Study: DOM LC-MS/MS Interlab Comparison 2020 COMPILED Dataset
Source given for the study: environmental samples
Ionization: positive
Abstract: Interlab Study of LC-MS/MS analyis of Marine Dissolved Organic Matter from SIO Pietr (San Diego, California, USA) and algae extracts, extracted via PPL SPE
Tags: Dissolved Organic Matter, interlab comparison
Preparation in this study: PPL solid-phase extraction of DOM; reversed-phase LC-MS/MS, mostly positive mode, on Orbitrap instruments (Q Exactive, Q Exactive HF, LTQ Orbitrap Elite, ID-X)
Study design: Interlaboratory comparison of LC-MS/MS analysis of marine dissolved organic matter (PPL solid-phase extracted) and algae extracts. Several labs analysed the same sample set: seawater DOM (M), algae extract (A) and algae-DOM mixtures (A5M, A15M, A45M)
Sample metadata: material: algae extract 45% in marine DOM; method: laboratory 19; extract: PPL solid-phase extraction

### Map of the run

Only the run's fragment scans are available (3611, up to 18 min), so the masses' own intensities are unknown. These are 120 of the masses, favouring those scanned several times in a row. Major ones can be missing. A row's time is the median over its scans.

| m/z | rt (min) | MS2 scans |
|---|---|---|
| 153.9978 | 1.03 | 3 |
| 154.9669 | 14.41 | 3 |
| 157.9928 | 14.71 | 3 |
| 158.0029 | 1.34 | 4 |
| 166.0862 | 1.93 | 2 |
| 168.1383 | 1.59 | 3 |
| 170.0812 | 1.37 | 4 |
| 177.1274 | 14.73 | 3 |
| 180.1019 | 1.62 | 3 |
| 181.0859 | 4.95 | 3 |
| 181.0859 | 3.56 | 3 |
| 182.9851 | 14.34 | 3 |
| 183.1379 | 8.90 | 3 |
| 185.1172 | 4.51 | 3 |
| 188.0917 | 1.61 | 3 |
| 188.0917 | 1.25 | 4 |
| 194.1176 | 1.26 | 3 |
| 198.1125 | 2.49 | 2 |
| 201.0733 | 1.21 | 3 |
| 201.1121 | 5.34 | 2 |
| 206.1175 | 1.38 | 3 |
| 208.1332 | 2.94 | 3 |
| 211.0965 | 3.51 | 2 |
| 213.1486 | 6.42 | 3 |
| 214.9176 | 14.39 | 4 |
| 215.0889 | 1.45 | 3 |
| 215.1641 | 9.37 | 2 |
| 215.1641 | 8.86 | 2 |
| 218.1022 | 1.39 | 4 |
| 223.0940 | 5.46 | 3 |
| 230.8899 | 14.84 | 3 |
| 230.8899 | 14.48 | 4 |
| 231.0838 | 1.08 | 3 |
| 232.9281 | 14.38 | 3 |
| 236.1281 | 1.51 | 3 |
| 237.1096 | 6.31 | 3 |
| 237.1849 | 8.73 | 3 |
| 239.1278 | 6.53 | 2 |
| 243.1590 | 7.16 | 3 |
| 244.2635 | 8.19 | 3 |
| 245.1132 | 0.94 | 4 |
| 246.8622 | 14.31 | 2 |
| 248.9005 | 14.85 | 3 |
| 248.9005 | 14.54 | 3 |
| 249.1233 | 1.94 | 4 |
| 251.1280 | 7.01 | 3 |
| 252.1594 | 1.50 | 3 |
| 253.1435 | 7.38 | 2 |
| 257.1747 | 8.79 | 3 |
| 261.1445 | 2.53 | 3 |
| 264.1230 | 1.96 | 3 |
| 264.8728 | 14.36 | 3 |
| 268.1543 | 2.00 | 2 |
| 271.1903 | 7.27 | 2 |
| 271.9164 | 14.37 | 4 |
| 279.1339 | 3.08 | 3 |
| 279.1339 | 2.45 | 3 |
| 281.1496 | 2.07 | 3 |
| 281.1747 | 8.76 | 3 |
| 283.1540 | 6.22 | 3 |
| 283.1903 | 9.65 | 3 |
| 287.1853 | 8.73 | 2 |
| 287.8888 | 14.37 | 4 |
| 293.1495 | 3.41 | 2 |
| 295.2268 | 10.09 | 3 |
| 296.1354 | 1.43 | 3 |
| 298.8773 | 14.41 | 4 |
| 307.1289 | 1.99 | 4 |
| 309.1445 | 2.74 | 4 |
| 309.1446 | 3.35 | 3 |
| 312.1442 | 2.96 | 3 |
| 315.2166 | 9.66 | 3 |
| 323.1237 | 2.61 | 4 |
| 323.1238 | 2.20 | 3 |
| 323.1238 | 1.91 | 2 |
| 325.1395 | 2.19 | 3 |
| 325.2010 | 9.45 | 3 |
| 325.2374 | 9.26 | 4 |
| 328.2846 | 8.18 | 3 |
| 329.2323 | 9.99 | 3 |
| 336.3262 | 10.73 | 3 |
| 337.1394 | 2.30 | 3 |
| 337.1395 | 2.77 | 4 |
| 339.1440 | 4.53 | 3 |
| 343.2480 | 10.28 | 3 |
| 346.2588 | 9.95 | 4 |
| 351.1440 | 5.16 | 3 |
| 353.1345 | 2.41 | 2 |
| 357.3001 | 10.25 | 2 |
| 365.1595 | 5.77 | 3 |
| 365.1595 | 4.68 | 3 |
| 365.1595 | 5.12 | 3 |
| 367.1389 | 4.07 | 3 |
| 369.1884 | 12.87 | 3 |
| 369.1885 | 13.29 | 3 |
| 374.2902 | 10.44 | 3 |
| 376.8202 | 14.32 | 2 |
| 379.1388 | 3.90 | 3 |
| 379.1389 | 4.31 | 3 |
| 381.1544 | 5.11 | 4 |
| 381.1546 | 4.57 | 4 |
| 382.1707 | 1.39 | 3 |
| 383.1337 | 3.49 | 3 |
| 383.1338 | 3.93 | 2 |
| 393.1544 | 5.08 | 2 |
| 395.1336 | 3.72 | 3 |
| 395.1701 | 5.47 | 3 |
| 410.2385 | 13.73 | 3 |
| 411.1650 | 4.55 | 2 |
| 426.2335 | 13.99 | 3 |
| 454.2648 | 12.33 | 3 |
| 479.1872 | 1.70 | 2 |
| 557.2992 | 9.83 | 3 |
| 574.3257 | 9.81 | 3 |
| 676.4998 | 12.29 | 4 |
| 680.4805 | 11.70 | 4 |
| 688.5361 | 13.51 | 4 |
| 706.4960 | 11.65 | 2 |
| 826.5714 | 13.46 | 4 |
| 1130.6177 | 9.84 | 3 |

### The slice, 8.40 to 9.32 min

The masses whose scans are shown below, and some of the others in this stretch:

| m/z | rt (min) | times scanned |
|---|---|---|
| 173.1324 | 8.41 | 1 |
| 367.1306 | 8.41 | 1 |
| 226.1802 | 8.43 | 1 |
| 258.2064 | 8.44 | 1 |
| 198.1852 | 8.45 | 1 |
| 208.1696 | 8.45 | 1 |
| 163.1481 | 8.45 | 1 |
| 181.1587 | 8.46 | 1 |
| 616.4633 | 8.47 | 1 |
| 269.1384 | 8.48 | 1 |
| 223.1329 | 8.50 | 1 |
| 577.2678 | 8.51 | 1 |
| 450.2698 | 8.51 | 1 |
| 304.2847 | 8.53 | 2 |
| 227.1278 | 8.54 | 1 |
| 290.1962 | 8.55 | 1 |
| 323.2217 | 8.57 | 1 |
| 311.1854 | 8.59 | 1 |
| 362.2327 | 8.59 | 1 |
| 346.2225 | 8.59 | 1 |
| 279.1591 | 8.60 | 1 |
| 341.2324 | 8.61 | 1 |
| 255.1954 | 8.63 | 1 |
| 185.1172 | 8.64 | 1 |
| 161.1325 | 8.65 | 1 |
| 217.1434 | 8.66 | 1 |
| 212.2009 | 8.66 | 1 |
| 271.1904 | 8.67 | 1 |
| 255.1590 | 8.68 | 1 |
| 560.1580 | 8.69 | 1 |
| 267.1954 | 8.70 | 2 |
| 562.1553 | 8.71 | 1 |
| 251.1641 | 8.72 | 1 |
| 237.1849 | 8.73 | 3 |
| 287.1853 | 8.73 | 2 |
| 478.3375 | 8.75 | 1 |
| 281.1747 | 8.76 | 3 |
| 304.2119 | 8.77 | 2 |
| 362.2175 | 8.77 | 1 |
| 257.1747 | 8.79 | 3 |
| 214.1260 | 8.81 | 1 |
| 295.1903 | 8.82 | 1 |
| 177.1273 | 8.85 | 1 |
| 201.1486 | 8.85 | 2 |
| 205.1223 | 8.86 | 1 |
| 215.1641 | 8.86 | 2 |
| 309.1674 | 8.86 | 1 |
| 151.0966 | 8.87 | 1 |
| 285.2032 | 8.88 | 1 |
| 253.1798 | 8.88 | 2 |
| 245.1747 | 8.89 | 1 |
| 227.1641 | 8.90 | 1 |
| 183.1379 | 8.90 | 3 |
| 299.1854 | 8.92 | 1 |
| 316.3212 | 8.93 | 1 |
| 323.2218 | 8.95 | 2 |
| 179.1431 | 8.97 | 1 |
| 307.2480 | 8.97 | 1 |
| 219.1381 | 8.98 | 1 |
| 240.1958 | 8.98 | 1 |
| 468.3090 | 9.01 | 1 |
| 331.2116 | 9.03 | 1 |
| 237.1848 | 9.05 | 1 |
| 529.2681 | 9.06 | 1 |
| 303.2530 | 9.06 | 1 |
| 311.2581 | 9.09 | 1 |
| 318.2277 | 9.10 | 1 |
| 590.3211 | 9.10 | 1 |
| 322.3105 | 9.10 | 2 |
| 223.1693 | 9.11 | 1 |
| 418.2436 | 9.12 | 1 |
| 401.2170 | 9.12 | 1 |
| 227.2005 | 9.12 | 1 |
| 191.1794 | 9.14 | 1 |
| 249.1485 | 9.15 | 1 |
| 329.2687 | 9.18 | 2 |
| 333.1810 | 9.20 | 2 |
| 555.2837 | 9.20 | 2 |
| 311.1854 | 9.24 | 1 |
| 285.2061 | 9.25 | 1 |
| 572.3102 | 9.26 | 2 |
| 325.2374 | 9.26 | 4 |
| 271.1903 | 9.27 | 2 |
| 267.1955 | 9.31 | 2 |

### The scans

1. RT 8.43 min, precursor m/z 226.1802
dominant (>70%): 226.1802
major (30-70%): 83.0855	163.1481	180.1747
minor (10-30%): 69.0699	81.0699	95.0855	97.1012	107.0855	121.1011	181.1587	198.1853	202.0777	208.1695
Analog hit: FA 13:1;O2 | [M+H-H2O]+ | delta -0.9840 | +HN -O. (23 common, 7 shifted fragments) That gives C13H24NO2+. Likely change: O replaced by NH (such as acid to amide). The scaffold is a hypothesis.
Peak formulas, by exact mass: 69.0699 = C5H9+; 81.0699 = C6H9+; 83.0855 = C6H11+; 95.0855 = C7H11+; 97.1012 = C7H13+; 107.0855 = C8H11+; 163.1481 = C12H19+; 180.1747 = C12H22N+; 181.1587 = C12H21O+; 226.1802 = precursor

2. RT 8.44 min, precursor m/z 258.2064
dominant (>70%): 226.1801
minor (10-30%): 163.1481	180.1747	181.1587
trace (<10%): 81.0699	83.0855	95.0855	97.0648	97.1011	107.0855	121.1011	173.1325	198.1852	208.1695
Ion C14H28NO3+, likely [M+H]+ of C14H27NO3; structure open. (p = 0.99). Class: Fatty Acyls.
Peak formulas, by exact mass: 81.0699 = C6H9+; 83.0855 = C6H11+; 95.0855 = C7H11+; 97.1011 = C7H13+; 107.0855 = C8H11+; 163.1481 = C12H19+; 173.1325 = C13H17+; 180.1747 = C12H22N+; 181.1587 = C12H21O+; 198.1852 = C12H24NO+; 208.1695 = C13H22NO+; 226.1801 = C13H24NO2+
Possible structures for C14H27NO3 [M+H]+ (probability): COC(=O)CCCCCCCCCCCC(N)=O (in silico) (9%); 14-amino-14-oxotetradecanoic acid, NC(=O)CCCCCCCCCCCCC(=O)O (in silico) (3%); none of these (88%)

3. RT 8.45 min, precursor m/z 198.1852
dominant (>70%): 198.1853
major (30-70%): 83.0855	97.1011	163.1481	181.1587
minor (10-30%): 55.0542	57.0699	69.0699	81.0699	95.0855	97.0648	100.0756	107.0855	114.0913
Composition C12H24NO+; not identified further. (p = 1.00).
Peak formulas, by exact mass: 55.0542 = C4H7+; 57.0699 = C4H9+; 69.0699 = C5H9+; 81.0699 = C6H9+; 83.0855 = C6H11+; 95.0855 = C7H11+; 97.0648 = C6H9O+; 97.1011 = C7H13+; 100.0756 = C5H10NO+; 107.0855 = C8H11+; 114.0913 = C6H12NO+; 163.1481 = C12H19+; 181.1587 = C12H21O+; 198.1853 = precursor

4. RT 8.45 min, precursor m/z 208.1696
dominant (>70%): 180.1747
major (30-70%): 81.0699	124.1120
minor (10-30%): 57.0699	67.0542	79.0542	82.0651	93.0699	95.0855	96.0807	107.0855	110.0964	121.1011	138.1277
Composition C13H22NO+; not identified further. (p = 0.97).
Peak formulas, by exact mass: 57.0699 = C4H9+; 67.0542 = C5H7+; 79.0542 = C6H7+; 81.0699 = C6H9+; 82.0651 = C5H8N+; 93.0699 = C7H9+; 95.0855 = C7H11+; 96.0807 = C6H10N+; 107.0855 = C8H11+; 110.0964 = C7H12N+; 124.1120 = C8H14N+; 138.1277 = C9H16N+; 180.1747 = C12H22N+

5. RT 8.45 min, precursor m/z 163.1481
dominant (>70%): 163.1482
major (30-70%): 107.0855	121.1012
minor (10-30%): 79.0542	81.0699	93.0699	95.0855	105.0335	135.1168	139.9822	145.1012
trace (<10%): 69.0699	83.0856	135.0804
Composition C12H19+; not identified further. May be an in-source fragment. (p = 1.00).
Peak formulas, by exact mass: 69.0699 = C5H9+; 79.0542 = C6H7+; 81.0699 = C6H9+; 83.0856 = C6H11+; 93.0699 = C7H9+; 95.0855 = C7H11+; 107.0855 = C8H11+; 135.1168 = C10H15+; 163.1482 = precursor

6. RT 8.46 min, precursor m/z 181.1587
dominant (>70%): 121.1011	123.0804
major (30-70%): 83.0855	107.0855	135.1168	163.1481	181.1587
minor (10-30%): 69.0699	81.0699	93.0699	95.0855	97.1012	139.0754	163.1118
Composition C12H21O+; not identified further. (p = 1.00).
Peak formulas, by exact mass: 69.0699 = C5H9+; 81.0699 = C6H9+; 83.0855 = C6H11+; 93.0699 = C7H9+; 95.0855 = C7H11+; 97.1012 = C7H13+; 107.0855 = C8H11+; 135.1168 = C10H15+; 163.1481 = C12H19+; 181.1587 = precursor

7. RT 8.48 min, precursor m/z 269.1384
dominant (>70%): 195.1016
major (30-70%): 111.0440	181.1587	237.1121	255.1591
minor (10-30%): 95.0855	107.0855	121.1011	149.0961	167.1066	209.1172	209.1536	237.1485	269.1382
Ion C14H21O5+, likely [M+H]+ of C14H20O5; structure open. (p = 0.85).
Peak formulas, by exact mass: 95.0855 = C7H11+; 107.0855 = C8H11+; 111.0440 = C6H7O2+; 149.0961 = C10H13O+; 167.1066 = C10H15O2+; 181.1587 = C12H21O+; 195.1016 = C11H15O3+; 209.1172 = C12H17O3+; 237.1121 = C13H17O4+; 269.1382 = precursor

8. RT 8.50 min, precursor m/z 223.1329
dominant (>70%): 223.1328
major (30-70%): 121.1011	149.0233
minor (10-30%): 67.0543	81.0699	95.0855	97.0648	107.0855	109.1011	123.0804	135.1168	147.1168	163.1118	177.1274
Composition C13H19O3+; not identified further. (p = 1.00).
Peak formulas, by exact mass: 67.0543 = C5H7+; 81.0699 = C6H9+; 95.0855 = C7H11+; 97.0648 = C6H9O+; 107.0855 = C8H11+; 109.1011 = C8H13+; 135.1168 = C10H15+; 147.1168 = C11H15+; 163.1118 = C11H15O+; 177.1274 = C12H17O+; 223.1328 = precursor

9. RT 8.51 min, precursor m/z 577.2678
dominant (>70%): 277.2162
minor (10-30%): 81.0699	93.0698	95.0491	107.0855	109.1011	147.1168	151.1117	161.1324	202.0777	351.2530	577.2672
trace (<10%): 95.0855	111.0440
Tentative formulas, best first: C27H45O11S+, score 0.72. If right, neutral C27H44O11S, [M+H]+. If C27H45O11S+: assigned product ions: 351.2530 C21H35O4+, 277.2162 C18H29O2+, 161.1324 C12H17+, 151.1117 C10H15O+, 147.1168 C11H15+, 111.0440 C6H7O2+, 109.1011 C8H13+, 107.0855 C8H11+, 95.0855 C7H11+, 95.0491 C6H7O+, 93.0698 C7H9+, 81.0699 C6H9+.

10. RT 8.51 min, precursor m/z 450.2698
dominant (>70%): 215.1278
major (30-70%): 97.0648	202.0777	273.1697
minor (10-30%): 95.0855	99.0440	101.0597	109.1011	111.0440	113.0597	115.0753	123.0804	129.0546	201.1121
Ion C21H40NO9+, likely [M+NH4]+ of C21H36O9; structure open. (p = 0.92).
Peak formulas, by exact mass: 95.0855 = C7H11+; 97.0648 = C6H9O+; 99.0440 = C5H7O2+; 101.0597 = C5H9O2+; 109.1011 = C8H13+; 111.0440 = C6H7O2+; 113.0597 = C6H9O2+; 115.0753 = C6H11O2+; 129.0546 = C6H9O3+; 201.1121 = C10H17O4+; 215.1278 = C11H19O4+; 273.1697 = C14H25O5+

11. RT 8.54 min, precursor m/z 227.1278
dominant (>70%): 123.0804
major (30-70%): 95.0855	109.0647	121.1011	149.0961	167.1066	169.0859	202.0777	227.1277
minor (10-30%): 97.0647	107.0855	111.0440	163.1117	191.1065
Ion C12H19O4+, likely [M+H]+ of C12H18O4; structure open. (p = 0.73).
Peak formulas, by exact mass: 95.0855 = C7H11+; 97.0647 = C6H9O+; 107.0855 = C8H11+; 109.0647 = C7H9O+; 111.0440 = C6H7O2+; 149.0961 = C10H13O+; 163.1117 = C11H15O+; 167.1066 = C10H15O2+; 169.0859 = C9H13O3+; 191.1065 = C12H15O2+; 227.1277 = precursor

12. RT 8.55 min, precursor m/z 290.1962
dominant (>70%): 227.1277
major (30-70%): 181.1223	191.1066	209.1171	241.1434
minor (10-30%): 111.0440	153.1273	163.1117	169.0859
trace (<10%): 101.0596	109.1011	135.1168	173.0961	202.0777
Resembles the [M+NH4]+ spectrum of 4-Oxododecanedioic acid (O=C(O)CCCCCCCC(=O)CCC(=O)O, m/z 262.1649); the precursor differs by +C2H4. (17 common, 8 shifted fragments) Formula C14H24O5, [M+NH4]+. The scaffold is a hypothesis.
Peak formulas, by exact mass: 109.1011 = C8H13+; 111.0440 = C6H7O2+; 135.1168 = C10H15+; 153.1273 = C10H17O+; 163.1117 = C11H15O+; 173.0961 = C12H13O+; 181.1223 = C11H17O2+; 191.1066 = C12H15O2+; 209.1171 = C12H17O3+; 227.1277 = C12H19O4+

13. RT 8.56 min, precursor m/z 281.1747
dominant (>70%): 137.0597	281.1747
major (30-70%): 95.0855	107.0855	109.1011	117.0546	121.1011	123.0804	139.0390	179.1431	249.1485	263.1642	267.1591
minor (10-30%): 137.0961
Composition C16H25O4+; not identified further. (p = 1.00).
Peak formulas, by exact mass: 95.0855 = C7H11+; 107.0855 = C8H11+; 109.1011 = C8H13+; 117.0546 = C5H9O3+; 137.0597 = C8H9O2+; 139.0390 = C7H7O3+; 179.1431 = C12H19O+; 249.1485 = C15H21O3+; 263.1642 = C16H23O3+; 267.1591 = C15H23O4+; 281.1747 = precursor

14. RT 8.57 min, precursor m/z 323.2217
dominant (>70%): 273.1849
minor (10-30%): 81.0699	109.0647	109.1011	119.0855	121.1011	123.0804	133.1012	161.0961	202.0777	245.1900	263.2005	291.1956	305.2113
Composition C19H31O4+; not identified further. (p = 1.00).
Peak formulas, by exact mass: 81.0699 = C6H9+; 109.0647 = C7H9O+; 109.1011 = C8H13+; 119.0855 = C9H11+; 133.1012 = C10H13+; 161.0961 = C11H13O+; 245.1900 = C17H25O+; 263.2005 = C17H27O2+; 273.1849 = C18H25O2+; 291.1956 = C18H27O3+; 305.2113 = C19H29O3+

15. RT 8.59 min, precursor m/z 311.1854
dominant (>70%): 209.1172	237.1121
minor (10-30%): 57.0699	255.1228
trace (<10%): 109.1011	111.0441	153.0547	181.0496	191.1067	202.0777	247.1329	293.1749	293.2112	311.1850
Composition C17H27O5+; not identified further. (p = 0.99).
Peak formulas, by exact mass: 57.0699 = C4H9+; 109.1011 = C8H13+; 111.0441 = C6H7O2+; 153.0547 = C8H9O3+; 181.0496 = C9H9O4+; 191.1067 = C12H15O2+; 209.1172 = C12H17O3+; 237.1121 = C13H17O4+; 247.1329 = C15H19O3+; 255.1228 = C13H19O5+; 293.1749 = C17H25O4+; 311.1850 = precursor

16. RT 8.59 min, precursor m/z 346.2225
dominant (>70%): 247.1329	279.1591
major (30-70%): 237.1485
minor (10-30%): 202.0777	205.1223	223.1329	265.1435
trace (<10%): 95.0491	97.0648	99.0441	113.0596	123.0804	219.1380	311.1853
Ion C17H32NO6+, likely [M+NH4]+ of C17H28O6; structure open. (p = 0.97).
Peak formulas, by exact mass: 95.0491 = C6H7O+; 97.0648 = C6H9O+; 99.0441 = C5H7O2+; 113.0596 = C6H9O2+; 219.1380 = C14H19O2+; 237.1485 = C14H21O3+; 247.1329 = C15H19O3+; 265.1435 = C15H21O4+; 279.1591 = C16H23O4+; 311.1853 = C17H27O5+

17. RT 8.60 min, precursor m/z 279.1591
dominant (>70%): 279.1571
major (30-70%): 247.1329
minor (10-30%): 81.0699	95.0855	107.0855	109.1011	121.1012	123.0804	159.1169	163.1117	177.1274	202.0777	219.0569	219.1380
Composition C16H23O4+; not identified further. (p = 1.00).
Peak formulas, by exact mass: 81.0699 = C6H9+; 95.0855 = C7H11+; 107.0855 = C8H11+; 109.1011 = C8H13+; 159.1169 = C12H15+; 163.1117 = C11H15O+; 177.1274 = C12H17O+; 219.1380 = C14H19O2+; 247.1329 = C15H19O3+; 279.1571 = precursor

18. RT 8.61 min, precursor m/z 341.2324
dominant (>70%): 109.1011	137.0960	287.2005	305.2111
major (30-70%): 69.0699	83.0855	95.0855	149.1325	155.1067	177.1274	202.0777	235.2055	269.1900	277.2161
Composition C19H33O5+; not identified further. (p = 0.92).
Peak formulas, by exact mass: 69.0699 = C5H9+; 83.0855 = C6H11+; 95.0855 = C7H11+; 109.1011 = C8H13+; 149.1325 = C11H17+; 155.1067 = C9H15O2+; 177.1274 = C12H17O+; 235.2055 = C16H27O+; 269.1900 = C19H25O+; 277.2161 = C18H29O2+; 287.2005 = C19H27O2+; 305.2111 = C19H29O3+

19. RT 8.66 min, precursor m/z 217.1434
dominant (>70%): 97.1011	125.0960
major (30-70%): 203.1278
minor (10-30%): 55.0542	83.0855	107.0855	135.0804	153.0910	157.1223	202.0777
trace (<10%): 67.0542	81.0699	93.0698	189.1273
Tentatively Dimethyl azelate, COC(=O)CCCCCCCC(=O)OC (C11H20O4, [M+H]+). (p = 0.70).
Peak formulas, by exact mass: 55.0542 = C4H7+; 67.0542 = C5H7+; 81.0699 = C6H9+; 83.0855 = C6H11+; 93.0698 = C7H9+; 97.1011 = C7H13+; 107.0855 = C8H11+; 125.0960 = C8H13O+; 135.0804 = C9H11O+; 153.0910 = C9H13O2+; 157.1223 = C9H17O2+; 203.1278 = C10H19O4+
Possible structures for C11H20O4 [M+H]+ (probability): Dimethyl azelate, COC(=O)CCCCCCCC(=O)OC (70%); 10-Methoxy-10-oxodecanoic acid, COC(=O)CCCCCCCCC(=O)O (4%); none of these (26%)

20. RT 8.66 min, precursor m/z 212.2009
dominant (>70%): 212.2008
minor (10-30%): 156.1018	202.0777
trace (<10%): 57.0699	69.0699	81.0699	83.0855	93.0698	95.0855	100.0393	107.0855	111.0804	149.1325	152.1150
Ion C13H26NO+, likely [M+H]+ of C13H25NO; structure open. (p = 0.77).
Peak formulas, by exact mass: 57.0699 = C4H9+; 69.0699 = C5H9+; 81.0699 = C6H9+; 83.0855 = C6H11+; 93.0698 = C7H9+; 95.0855 = C7H11+; 107.0855 = C8H11+; 111.0804 = C7H11O+; 149.1325 = C11H17+; 212.2008 = precursor

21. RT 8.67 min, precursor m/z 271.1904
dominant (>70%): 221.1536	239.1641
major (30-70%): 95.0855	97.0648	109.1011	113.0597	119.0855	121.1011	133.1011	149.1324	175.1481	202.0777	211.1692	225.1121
Ion C15H27O4+, likely [M+H]+ of C15H26O4; structure open. (p = 0.80).
Peak formulas, by exact mass: 95.0855 = C7H11+; 97.0648 = C6H9O+; 109.1011 = C8H13+; 113.0597 = C6H9O2+; 119.0855 = C9H11+; 133.1011 = C10H13+; 149.1324 = C11H17+; 175.1481 = C13H19+; 211.1692 = C13H23O2+; 221.1536 = C14H21O2+; 239.1641 = C14H23O3+

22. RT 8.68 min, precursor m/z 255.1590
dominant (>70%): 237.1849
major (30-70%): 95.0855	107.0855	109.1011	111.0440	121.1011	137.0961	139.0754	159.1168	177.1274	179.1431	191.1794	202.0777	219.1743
Ion C14H23O4+, likely [M+H]+ of C14H22O4; structure open. (p = 0.71).
Peak formulas, by exact mass: 95.0855 = C7H11+; 107.0855 = C8H11+; 109.1011 = C8H13+; 111.0440 = C6H7O2+; 139.0754 = C8H11O2+; 159.1168 = C12H15+; 177.1274 = C12H17O+; 179.1431 = C12H19O+

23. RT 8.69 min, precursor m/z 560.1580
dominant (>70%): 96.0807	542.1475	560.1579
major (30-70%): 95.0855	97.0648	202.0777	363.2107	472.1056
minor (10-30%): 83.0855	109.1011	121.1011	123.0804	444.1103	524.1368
Mass differences fit H2O to 542.1475, 2 H2O to 524.1368. Low-mass fragments fit 109.1011 C8H13+, 97.0648 C6H9O+, 96.0807 C6H10N+, 95.0855 C7H11+, 83.0855 C6H11+. Tentative formulas, best first: C27H30NO10S+, score 0.28; C30H27ClN3O6+, score 0.13.

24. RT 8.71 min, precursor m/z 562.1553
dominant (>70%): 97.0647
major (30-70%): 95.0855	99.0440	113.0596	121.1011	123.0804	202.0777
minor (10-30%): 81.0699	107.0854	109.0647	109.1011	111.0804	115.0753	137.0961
Formula only (level 4): C26H27NO13, [M+H]+.
Peak formulas, by exact mass: 81.0699 = C6H9+; 95.0855 = C7H11+; 97.0647 = C6H9O+; 99.0440 = C5H7O2+; 107.0854 = C8H11+; 109.0647 = C7H9O+; 109.1011 = C8H13+; 111.0804 = C7H11O+; 113.0596 = C6H9O2+; 115.0753 = C6H11O2+

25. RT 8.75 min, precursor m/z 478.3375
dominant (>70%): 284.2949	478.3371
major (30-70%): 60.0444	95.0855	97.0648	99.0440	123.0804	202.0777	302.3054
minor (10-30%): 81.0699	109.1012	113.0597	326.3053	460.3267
Composition C24H48NO8+; not identified further. (p = 0.97).
Peak formulas, by exact mass: 60.0444 = C2H6NO+; 81.0699 = C6H9+; 95.0855 = C7H11+; 97.0648 = C6H9O+; 99.0440 = C5H7O2+; 109.1012 = C8H13+; 113.0597 = C6H9O2+; 284.2949 = C18H38NO+; 302.3054 = C18H40NO2+; 326.3053 = C20H40NO2+; 460.3267 = C24H46NO7+; 478.3371 = precursor

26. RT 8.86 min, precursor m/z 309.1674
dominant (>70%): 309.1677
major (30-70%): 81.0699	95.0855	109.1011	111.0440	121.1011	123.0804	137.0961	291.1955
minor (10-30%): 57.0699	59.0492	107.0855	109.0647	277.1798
Ion C15H26NaO5+, likely [M+Na]+ of C15H26O5; structure open. Another ion of the same compound would help confirm this. (p = 0.93).
Peak formulas, by exact mass: 57.0699 = C4H9+; 59.0492 = C3H7O+; 81.0699 = C6H9+; 95.0855 = C7H11+; 107.0855 = C8H11+; 109.0647 = C7H9O+; 109.1011 = C8H13+; 111.0440 = C6H7O2+; 309.1677 = precursor

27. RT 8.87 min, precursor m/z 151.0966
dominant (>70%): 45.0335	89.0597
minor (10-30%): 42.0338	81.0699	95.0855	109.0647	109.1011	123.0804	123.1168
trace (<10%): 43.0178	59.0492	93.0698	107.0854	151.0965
Ion C6H15O4+, likely [M+H]+ of C6H14O4; structure open. (p = 0.99).
Peak formulas, by exact mass: 43.0178 = C2H3O+; 45.0335 = C2H5O+; 59.0492 = C3H7O+; 89.0597 = C4H9O2+; 151.0965 = precursor
Possible structures for C6H14O4 [M+H]+ (probability): Triethylene glycol, OCCOCCOCCO (13%); none of these (87%)

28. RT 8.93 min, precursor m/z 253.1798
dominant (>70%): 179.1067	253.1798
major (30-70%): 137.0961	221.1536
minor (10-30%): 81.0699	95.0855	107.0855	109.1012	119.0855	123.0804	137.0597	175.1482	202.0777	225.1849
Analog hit: b-Caryophyllene oxide | C=C1CCC2OC2(C)CCC2C1CC2(C)C | [M+H]+ | delta +31.9898 | +O2. (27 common, 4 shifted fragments) Ion C15H25O3+, neutral C15H24O3. The link is tentative.
Peak formulas, by exact mass: 81.0699 = C6H9+; 95.0855 = C7H11+; 107.0855 = C8H11+; 109.1012 = C8H13+; 119.0855 = C9H11+; 137.0597 = C8H9O2+; 175.1482 = C13H19+; 179.1067 = C11H15O2+; 253.1798 = precursor

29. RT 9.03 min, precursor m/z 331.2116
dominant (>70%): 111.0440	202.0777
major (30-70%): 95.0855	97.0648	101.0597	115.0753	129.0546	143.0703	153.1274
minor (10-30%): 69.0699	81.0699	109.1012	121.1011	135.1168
Ion C17H31O6+, likely [M+H]+ of C17H30O6; structure open. (p = 0.93). Class: Fatty Acyls.
Peak formulas, by exact mass: 69.0699 = C5H9+; 81.0699 = C6H9+; 95.0855 = C7H11+; 97.0648 = C6H9O+; 101.0597 = C5H9O2+; 109.1012 = C8H13+; 111.0440 = C6H7O2+; 115.0753 = C6H11O2+; 129.0546 = C6H9O3+; 135.1168 = C10H15+; 143.0703 = C7H11O3+; 153.1274 = C10H17O+

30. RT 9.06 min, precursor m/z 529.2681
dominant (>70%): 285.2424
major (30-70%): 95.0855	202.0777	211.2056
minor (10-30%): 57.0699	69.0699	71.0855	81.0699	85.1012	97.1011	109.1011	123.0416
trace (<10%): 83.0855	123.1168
Tentatively the lipid SQMG 14:0 (C23H44O11S, [M+H]+). (p = 0.55).
Peak formulas, by exact mass: 57.0699 = C4H9+; 69.0699 = C5H9+; 71.0855 = C5H11+; 81.0699 = C6H9+; 83.0855 = C6H11+; 85.1012 = C6H13+; 95.0855 = C7H11+; 97.1011 = C7H13+; 109.1011 = C8H13+; 211.2056 = C14H27O+; 285.2424 = C17H33O3+

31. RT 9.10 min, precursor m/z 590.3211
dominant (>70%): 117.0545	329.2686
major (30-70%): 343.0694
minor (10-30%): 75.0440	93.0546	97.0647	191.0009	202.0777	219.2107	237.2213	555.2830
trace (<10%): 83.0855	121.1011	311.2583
Ion C25H52NO12S+, likely [M+NH4]+ of C25H48O12S; structure open. (p = 0.90).
Peak formulas, by exact mass: 75.0440 = C3H7O2+; 83.0855 = C6H11+; 93.0546 = C3H9O3+; 97.0647 = C6H9O+; 117.0545 = C5H9O3+; 191.0009 = C6H7O5S+; 219.2107 = C16H27+; 237.2213 = C16H29O+; 311.2583 = C19H35O3+; 329.2686 = C19H37O4+; 555.2830 = C25H47O11S+

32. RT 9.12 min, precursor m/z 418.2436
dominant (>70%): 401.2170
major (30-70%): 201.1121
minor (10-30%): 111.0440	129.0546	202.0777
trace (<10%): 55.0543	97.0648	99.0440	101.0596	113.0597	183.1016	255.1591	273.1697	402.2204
Composition C20H36NO8+; not identified further. (p = 1.00).
Peak formulas, by exact mass: 101.0596 = C5H9O2+; 111.0440 = C6H7O2+; 113.0597 = C6H9O2+; 129.0546 = C6H9O3+; 183.1016 = C10H15O3+; 201.1121 = C10H17O4+; 255.1591 = C14H23O4+; 273.1697 = C14H25O5+; 401.2170 = C20H33O8+

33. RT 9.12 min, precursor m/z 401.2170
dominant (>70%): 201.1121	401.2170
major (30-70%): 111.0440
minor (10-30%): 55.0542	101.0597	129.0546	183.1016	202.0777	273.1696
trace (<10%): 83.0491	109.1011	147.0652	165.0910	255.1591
Composition C20H33O8+; not identified further. (p = 0.99).
Peak formulas, by exact mass: 55.0542 = C4H7+; 83.0491 = C5H7O+; 101.0597 = C5H9O2+; 109.1011 = C8H13+; 111.0440 = C6H7O2+; 129.0546 = C6H9O3+; 147.0652 = C6H11O4+; 183.1016 = C10H15O3+; 201.1121 = C10H17O4+; 255.1591 = C14H23O4+; 273.1696 = C14H25O5+; 401.2170 = precursor

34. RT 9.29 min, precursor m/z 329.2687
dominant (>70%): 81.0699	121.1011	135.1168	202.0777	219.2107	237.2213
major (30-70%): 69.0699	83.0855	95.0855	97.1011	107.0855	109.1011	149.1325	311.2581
Ion C19H37O4+, likely [M+H]+ of C19H36O4; structure open. (p = 0.95).
Peak formulas, by exact mass: 69.0699 = C5H9+; 81.0699 = C6H9+; 83.0855 = C6H11+; 95.0855 = C7H11+; 97.1011 = C7H13+; 107.0855 = C8H11+; 109.1011 = C8H13+; 135.1168 = C10H15+; 149.1325 = C11H17+; 219.2107 = C16H27+; 237.2213 = C16H29O+; 311.2581 = C19H35O3+

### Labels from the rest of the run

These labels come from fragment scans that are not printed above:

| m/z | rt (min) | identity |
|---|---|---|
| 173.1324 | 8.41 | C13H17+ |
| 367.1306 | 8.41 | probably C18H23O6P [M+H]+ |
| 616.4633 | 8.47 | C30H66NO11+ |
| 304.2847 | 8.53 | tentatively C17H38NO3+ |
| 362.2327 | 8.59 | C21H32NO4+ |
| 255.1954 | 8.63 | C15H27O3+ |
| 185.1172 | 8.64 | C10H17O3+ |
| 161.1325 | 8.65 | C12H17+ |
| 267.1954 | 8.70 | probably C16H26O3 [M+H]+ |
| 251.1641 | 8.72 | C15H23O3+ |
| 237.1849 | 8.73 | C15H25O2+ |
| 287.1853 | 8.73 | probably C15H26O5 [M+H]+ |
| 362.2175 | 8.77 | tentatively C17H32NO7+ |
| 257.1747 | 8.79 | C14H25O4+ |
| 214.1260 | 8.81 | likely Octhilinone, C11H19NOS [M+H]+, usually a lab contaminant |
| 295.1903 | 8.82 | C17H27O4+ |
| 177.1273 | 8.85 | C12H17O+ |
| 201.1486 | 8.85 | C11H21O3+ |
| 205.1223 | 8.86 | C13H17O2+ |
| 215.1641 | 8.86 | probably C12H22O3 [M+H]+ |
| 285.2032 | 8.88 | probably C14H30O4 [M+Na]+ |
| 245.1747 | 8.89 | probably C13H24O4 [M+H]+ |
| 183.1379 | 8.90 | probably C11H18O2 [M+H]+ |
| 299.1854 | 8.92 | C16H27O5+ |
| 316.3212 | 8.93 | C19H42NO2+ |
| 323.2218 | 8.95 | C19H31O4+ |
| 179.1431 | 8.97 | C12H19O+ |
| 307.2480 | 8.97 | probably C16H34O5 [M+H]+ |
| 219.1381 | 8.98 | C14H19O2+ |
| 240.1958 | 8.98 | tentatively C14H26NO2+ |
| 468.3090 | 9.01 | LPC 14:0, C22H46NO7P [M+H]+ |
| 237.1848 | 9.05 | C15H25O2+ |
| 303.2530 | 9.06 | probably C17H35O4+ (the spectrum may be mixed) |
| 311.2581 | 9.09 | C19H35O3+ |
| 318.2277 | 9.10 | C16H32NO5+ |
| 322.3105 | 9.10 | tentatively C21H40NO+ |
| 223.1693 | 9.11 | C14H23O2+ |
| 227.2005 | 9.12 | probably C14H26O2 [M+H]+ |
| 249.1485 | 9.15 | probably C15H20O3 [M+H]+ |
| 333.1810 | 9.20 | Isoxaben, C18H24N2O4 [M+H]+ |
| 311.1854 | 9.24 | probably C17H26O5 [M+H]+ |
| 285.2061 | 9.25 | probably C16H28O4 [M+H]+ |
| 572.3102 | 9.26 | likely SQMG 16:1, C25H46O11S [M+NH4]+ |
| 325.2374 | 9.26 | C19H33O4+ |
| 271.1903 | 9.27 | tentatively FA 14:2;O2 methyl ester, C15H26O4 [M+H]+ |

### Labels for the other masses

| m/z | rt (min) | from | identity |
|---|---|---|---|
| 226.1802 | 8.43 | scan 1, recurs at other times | C13H24NO2+ (perhaps background, or a peak's tail) |
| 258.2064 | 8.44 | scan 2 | probably C14H27NO3 [M+H]+ |
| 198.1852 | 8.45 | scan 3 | C12H24NO+ |
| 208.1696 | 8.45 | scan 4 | C13H22NO+ |
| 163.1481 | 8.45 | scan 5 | C12H19+ |
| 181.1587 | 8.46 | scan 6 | C12H21O+ |
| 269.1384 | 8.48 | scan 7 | probably C14H20O5 [M+H]+ |
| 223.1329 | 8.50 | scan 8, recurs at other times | C13H19O3+ (perhaps background, or a peak's tail) |
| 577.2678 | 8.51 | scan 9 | unknown |
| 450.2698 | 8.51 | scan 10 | probably C21H36O9 [M+NH4]+ |
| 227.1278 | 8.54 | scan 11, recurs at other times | probably C12H18O4 [M+H]+ (perhaps background, or a peak's tail) |
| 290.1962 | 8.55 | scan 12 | probably C14H24O5 [M+NH4]+ |
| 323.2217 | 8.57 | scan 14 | C19H31O4+ |
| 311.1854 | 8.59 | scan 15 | C17H27O5+ |
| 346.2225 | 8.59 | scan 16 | probably C17H28O6 [M+NH4]+ |
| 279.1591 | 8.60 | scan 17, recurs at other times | C16H23O4+ (perhaps background, or a peak's tail) |
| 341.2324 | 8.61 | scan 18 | C19H33O5+ |
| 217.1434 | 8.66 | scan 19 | tentatively Dimethyl azelate, C11H20O4 [M+H]+ |
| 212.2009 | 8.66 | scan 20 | probably C13H25NO [M+H]+ |
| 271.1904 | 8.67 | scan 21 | probably C15H26O4 [M+H]+ |
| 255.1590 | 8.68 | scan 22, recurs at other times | probably C14H22O4 [M+H]+ (perhaps background, or a peak's tail) |
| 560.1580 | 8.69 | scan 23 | unknown |
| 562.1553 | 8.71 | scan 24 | probably C26H27NO13 [M+H]+ |
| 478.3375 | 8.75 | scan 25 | C24H48NO8+ |
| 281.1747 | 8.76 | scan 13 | C16H25O4+ |
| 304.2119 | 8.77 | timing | probably [M+NH4]+ of the molecule that gives 287.1853 (C15H26O5) |
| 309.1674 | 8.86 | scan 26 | probably C15H26O5 [M+Na]+ |
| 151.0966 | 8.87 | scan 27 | probably C6H14O4 [M+H]+ |
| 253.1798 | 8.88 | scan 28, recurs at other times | probably C15H24O3 [M+H]+ (perhaps background, or a peak's tail) |
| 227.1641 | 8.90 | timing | probably [M+H-H2O]+ of the molecule that gives 245.1747 (C13H24O4) |
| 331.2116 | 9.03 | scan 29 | probably C17H30O6 [M+H]+ |
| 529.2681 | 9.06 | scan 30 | tentatively SQMG 14:0, C23H44O11S [M+H]+ |
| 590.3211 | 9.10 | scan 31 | probably C25H48O12S [M+NH4]+ |
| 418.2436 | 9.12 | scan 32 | C20H36NO8+ |
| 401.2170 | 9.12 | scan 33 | C20H33O8+ |
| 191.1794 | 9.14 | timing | probably [M+H-2H2O]+ of the molecule that gives 227.2005 (C14H26O2) |
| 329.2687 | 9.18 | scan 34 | probably C19H36O4 [M+H]+ |
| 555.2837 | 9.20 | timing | probably [M+H]+ of the molecule that gives 572.3102 (likely SQMG 16:1) |
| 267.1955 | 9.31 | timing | probably [M+H-H2O]+ of the molecule that gives 285.2061 (C16H28O4) |

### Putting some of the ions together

- At 8.73 min, 2 masses probably come from one molecule, C15H26O5: 287.1853 [M+H]+ and 304.2119 [M+NH4]+.
- At 8.89 min, 2 masses probably come from one molecule, C13H24O4: 245.1747 [M+H]+ and 227.1641 [M+H-H2O]+.
- At 9.12 min, 2 masses probably come from one molecule, C14H26O2: 227.2005 [M+H]+ and 191.1794 [M+H-2H2O]+.
- At 9.25 min, 2 masses probably come from one molecule, C16H28O4: 285.2061 [M+H]+ and 267.1955 [M+H-H2O]+.
- At 9.26 min, 2 masses probably come from one molecule, likely SQMG 16:1 (C25H46O11S): 572.3102 [M+NH4]+ and 555.2837 [M+H]+.